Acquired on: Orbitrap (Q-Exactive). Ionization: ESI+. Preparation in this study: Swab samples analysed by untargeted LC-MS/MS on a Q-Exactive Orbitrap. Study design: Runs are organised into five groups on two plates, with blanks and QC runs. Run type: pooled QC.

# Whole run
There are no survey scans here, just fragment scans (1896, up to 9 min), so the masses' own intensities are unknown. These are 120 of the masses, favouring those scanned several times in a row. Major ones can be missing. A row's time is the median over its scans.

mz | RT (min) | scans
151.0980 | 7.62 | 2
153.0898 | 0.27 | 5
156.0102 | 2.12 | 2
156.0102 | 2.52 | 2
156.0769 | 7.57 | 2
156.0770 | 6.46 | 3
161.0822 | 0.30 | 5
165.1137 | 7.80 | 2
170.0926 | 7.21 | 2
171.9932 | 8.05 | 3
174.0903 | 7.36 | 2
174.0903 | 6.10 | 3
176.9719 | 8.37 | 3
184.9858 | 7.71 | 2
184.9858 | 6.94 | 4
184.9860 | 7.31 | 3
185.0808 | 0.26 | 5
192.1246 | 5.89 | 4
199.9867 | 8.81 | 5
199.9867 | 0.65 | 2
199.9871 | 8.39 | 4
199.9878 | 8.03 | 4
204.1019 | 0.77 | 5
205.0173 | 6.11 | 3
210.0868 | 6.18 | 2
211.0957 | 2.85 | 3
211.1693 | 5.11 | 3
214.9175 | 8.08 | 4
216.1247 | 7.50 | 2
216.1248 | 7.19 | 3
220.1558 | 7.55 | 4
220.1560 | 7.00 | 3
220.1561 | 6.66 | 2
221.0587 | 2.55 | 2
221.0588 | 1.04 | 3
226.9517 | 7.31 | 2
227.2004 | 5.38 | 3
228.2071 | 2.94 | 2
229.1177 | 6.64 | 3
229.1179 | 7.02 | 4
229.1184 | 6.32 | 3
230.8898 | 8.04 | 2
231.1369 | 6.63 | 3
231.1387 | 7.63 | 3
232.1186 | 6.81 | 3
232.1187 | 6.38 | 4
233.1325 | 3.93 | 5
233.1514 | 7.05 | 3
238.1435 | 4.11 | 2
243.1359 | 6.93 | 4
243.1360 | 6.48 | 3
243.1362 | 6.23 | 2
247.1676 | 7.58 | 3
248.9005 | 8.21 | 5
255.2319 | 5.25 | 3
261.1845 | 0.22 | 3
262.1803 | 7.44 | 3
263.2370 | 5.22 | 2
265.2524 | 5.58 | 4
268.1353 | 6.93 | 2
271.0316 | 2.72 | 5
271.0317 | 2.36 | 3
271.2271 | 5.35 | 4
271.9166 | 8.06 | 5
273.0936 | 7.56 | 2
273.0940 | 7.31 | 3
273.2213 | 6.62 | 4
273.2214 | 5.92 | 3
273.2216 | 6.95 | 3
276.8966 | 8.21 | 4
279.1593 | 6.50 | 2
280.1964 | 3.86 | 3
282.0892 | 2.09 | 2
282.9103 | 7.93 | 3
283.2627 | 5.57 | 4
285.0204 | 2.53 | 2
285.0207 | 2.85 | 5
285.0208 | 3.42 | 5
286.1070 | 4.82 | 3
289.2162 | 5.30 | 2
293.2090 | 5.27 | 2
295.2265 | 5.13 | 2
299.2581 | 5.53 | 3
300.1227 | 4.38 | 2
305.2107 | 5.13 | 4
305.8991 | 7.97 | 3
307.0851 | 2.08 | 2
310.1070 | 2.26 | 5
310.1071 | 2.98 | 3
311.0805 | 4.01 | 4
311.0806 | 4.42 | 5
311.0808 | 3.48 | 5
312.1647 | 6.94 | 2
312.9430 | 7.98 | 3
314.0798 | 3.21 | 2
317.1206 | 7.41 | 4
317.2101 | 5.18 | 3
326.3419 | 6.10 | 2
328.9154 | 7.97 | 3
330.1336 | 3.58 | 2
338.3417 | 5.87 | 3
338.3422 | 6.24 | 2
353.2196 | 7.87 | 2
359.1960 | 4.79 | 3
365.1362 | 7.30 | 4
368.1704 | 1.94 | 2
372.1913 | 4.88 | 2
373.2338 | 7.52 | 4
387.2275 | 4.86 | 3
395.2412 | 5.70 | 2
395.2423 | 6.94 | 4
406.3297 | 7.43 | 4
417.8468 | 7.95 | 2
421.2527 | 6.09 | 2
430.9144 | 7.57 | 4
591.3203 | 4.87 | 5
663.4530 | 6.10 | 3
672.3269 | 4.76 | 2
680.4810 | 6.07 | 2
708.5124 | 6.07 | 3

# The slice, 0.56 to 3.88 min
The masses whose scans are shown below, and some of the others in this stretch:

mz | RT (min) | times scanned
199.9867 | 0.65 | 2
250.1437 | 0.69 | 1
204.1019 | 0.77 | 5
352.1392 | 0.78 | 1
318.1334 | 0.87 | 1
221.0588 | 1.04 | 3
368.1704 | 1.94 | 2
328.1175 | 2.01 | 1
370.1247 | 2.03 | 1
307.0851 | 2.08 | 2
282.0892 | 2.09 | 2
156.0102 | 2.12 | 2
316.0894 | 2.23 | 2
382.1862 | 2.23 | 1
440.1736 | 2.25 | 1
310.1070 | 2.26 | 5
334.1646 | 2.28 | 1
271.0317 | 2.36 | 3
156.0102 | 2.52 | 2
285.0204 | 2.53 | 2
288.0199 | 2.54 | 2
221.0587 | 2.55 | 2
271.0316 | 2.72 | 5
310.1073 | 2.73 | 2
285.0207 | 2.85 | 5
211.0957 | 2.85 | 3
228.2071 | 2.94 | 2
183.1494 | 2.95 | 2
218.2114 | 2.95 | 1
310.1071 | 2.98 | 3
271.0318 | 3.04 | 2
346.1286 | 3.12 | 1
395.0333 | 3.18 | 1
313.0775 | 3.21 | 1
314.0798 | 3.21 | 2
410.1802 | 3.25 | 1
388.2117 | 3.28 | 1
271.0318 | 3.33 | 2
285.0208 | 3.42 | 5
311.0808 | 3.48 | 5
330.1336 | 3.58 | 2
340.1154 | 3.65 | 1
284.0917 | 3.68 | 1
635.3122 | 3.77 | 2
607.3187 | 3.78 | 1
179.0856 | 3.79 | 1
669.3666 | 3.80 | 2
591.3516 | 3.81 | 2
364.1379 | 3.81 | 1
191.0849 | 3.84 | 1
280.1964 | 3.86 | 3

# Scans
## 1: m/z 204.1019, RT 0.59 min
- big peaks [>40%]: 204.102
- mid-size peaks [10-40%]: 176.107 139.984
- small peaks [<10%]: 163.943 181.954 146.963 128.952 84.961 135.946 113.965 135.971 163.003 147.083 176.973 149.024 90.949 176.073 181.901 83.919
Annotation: Ion formula probably C12H14NO2+.

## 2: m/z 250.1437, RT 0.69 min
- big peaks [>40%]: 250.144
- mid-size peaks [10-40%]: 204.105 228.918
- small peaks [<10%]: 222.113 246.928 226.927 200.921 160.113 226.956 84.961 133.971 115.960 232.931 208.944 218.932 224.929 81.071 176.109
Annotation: Neutral losses: C2H4 to 222.113. Fragments with one fitting formula: 160.113 C11H14N+.

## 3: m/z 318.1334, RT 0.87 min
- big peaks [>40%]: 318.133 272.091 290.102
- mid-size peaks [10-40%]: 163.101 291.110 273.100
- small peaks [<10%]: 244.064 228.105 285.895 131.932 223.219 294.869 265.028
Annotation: Likely formula C17H19NO5 ([M+H]+, ion C17H20NO5+). Confidence 0.87.
Fragment ions: m/z 318.133 C17H20NO5+ precursor; m/z 291.110 C15H17NO5+•; m/z 290.102 C15H16NO5+ (C2H4 lost); m/z 273.100 C15H15NO4+•; m/z 272.091 C15H14NO4+ (C2H6O lost)

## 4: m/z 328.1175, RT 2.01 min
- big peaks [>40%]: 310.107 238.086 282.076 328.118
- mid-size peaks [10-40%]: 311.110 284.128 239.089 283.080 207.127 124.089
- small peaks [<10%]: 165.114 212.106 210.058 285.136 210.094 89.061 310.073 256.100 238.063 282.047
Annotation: Neutral losses: H2O to 310.107, CO2 to 284.128, C2H6O to 282.076. Tentative formulas, best first: C18H18NO5+ 0.96. The first would be C18H17NO5 as [M+H]+. Assuming C18H18NO5+: fragments: 310.107 C18H16NO4+, 284.128 C17H18NO3+, 282.076 C16H12NO4+, 238.086 C15H12NO2+.

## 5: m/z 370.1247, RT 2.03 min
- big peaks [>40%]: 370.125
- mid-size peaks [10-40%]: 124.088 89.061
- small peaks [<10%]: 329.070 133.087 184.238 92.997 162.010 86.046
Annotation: Likely formula C18H21NO6 ([M+Na]+, ion C18H21NNaO6+). This ion alone may not settle the call. Confidence 0.70.
Fragment ions: m/z 370.125 C18H21NNaO6+ precursor; m/z 133.087 C6H13O3+; m/z 89.061 C4H9O2+

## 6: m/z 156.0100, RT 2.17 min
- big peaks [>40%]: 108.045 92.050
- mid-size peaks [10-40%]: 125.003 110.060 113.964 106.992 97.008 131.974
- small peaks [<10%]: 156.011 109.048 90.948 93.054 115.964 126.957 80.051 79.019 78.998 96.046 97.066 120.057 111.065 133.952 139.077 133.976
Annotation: Neutral losses: C3H6 to 113.964. Fragments with one fitting formula: 108.045 C6H6NO+, 92.050 C6H6N+.

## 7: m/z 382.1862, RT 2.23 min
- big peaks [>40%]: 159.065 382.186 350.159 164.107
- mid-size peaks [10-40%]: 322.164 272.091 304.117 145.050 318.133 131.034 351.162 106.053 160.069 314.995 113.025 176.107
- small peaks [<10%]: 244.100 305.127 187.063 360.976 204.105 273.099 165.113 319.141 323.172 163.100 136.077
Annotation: Tentative formulas, best first: C19H28NO7+ 0.54. Assuming C19H28NO7+: assigned ions: 350.159 C18H24NO6+, 318.133 C17H20NO5+, 304.117 C16H18NO5+, 176.107 C11H14NO+, 164.107 C10H14NO+, 159.065 C7H11O4+, 145.050 C6H9O4+, 131.034 C5H7O4+.

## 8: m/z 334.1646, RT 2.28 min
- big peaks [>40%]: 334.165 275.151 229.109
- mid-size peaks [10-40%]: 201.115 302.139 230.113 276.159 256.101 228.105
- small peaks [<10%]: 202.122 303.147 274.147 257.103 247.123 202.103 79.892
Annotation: Ion formula probably C18H24NO5+. Confidence 0.70.
Fragment ions: m/z 334.165 C18H24NO5+ precursor; m/z 302.139 C17H20NO4+ (CH4O lost); m/z 276.159 C16H22NO3+ (C2H2O2 lost); m/z 229.109 C14H15NO2+•; m/z 202.122 C13H16NO+ (C5H8O4 lost); m/z 201.115 C13H15NO+•

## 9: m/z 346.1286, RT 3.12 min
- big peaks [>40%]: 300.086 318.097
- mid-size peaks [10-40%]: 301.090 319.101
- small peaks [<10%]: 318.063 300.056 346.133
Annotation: Likely formula C18H19NO6 ([M+H]+, ion C18H20NO6+).

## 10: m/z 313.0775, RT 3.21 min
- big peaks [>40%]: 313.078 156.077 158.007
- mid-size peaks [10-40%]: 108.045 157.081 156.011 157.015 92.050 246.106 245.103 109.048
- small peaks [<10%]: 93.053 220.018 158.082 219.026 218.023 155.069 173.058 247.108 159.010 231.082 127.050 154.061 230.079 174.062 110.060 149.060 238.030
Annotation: [M+H]+ of C12H14N4O4S; best candidate, uncertain: Sulfadimethoxine, COc1cc(NS(=O)(=O)c2ccc(N)cc2)nc(OC)n1. What was isolated is the M+2 isotope of that ion. Confidence 0.60.

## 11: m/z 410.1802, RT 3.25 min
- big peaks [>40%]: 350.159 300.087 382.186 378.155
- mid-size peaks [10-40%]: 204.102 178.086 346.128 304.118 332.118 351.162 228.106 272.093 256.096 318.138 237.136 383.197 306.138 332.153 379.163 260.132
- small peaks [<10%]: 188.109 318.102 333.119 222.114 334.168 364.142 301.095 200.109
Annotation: Likely formula C20H27NO8 ([M+H]+, ion C20H28NO8+). Confidence 0.85.
Fragment ions: m/z 382.186 C19H28NO7+ (CO lost); m/z 379.163 C19H25NO7+•; m/z 378.155 C19H24NO7+ (CH4O lost); m/z 350.159 C18H24NO6+ (C2H4O2 lost); m/z 346.128 C18H20NO6+; m/z 304.118 C16H18NO5+ (C4H10O3 lost); m/z 237.136 C13H19NO3+•; m/z 222.114 C12H16NO3+ (C8H12O5 lost); m/z 204.102 C12H14NO2+; m/z 178.086 C10H12NO2+

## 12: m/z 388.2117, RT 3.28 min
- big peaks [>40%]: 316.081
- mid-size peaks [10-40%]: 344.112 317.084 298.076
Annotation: Ion formula probably C22H30NO5+. This scan alone may not settle the call. Some main peaks are unassigned, so the spectrum may be mixed.

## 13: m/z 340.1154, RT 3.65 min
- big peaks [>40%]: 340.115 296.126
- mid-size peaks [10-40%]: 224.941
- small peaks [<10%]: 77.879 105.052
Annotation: Ion formula probably C17H19NNaO5+. Confidence 0.52.
Fragment ions: m/z 340.115 C17H19NNaO5+ precursor; m/z 296.126 C16H19NNaO3+ (CO2 lost)

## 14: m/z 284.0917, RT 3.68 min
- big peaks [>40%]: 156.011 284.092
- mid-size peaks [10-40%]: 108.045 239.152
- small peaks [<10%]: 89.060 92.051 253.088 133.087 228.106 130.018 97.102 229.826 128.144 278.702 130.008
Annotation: Fragments with one fitting formula: 108.045 C6H6NO+, 89.060 C4H9O2+.

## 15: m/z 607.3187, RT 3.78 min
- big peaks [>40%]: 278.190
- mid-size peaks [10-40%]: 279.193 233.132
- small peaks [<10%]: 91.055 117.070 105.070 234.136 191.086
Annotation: Fragments with one fitting formula: 117.070 C9H9+, 105.070 C8H9+, 91.055 C7H7+.

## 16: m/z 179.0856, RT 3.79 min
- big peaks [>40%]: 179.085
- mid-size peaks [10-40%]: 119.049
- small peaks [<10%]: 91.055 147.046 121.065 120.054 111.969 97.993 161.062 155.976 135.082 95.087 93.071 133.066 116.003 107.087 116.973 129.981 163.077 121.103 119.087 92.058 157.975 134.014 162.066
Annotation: Ion formula probably C14H11+.

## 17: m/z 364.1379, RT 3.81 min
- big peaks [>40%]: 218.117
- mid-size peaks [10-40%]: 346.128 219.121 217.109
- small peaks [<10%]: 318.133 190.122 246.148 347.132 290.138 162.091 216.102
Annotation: Likely formula C18H21NO7 ([M+H]+, ion C18H22NO7+). Confidence 0.73.
Fragment ions: m/z 346.128 C18H20NO6+ (H2O lost); m/z 318.133 C17H20NO5+ (CH2O2 lost); m/z 290.138 C16H20NO4+ (C2H2O3 lost); m/z 246.148 C15H20NO2+ (C3H2O5 lost); m/z 218.117 C13H16NO2+ (C5H6O5 lost); m/z 217.109 C13H15NO2+•; m/z 190.122 C12H16NO+ (C6H6O6 lost); m/z 162.091 C10H12NO+

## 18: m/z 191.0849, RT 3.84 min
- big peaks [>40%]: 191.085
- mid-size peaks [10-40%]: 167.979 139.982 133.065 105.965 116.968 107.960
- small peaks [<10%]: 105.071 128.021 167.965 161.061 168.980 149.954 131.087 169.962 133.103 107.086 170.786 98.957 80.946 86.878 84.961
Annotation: Composition C15H11+; not identified further. May be an in-source fragment. Some main peaks are unassigned, so the spectrum may be mixed.

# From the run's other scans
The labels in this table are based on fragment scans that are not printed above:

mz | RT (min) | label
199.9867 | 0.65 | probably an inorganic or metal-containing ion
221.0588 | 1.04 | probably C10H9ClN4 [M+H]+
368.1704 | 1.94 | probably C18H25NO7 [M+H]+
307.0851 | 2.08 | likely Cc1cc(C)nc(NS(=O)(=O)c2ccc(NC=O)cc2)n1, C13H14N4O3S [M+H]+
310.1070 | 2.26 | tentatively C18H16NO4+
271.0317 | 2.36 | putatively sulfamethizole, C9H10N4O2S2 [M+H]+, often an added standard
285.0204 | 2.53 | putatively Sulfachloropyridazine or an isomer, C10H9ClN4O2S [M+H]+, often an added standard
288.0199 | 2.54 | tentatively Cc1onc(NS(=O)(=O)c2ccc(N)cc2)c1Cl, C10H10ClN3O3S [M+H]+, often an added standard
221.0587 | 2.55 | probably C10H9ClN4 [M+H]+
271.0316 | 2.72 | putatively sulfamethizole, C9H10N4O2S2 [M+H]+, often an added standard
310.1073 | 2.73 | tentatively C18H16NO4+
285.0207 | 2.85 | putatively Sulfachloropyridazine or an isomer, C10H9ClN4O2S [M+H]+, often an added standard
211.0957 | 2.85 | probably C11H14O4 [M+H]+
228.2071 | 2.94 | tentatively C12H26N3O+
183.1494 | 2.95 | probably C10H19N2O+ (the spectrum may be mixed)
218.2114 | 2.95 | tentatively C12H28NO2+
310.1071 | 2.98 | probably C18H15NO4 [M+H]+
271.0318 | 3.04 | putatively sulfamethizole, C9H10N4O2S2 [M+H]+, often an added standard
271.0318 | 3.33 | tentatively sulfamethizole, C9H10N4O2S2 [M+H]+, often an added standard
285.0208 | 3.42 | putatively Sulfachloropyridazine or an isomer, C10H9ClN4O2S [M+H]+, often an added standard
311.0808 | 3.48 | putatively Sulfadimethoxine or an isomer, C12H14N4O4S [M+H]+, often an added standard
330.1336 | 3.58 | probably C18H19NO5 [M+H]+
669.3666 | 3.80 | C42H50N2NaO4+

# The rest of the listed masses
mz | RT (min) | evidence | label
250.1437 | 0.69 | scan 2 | no label
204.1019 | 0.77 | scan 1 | tentatively C12H14NO2+
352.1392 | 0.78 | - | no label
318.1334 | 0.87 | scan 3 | probably C17H19NO5 [M+H]+
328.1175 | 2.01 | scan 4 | no label
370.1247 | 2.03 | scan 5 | probably C18H21NO6 [M+Na]+
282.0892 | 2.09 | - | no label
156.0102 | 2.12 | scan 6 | no label
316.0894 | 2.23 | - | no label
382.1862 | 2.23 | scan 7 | no label
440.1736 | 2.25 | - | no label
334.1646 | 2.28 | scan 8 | tentatively C18H24NO5+
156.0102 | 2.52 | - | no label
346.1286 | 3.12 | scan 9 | probably C18H19NO6 [M+H]+
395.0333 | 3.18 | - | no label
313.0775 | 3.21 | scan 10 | perhaps an isotope peak of C12H15N4O4S+
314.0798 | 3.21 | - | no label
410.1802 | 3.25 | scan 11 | probably C20H27NO8 [M+H]+
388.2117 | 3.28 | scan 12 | tentatively C22H30NO5+ (the spectrum may be mixed)
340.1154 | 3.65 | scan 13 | tentatively C17H19NNaO5+
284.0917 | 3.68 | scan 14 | no label
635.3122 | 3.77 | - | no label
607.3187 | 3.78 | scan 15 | no label
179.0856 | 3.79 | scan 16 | tentatively C14H11+
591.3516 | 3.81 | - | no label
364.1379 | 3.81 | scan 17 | probably C18H21NO7 [M+H]+
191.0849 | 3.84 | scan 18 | probably C15H11+ (the spectrum may be mixed)
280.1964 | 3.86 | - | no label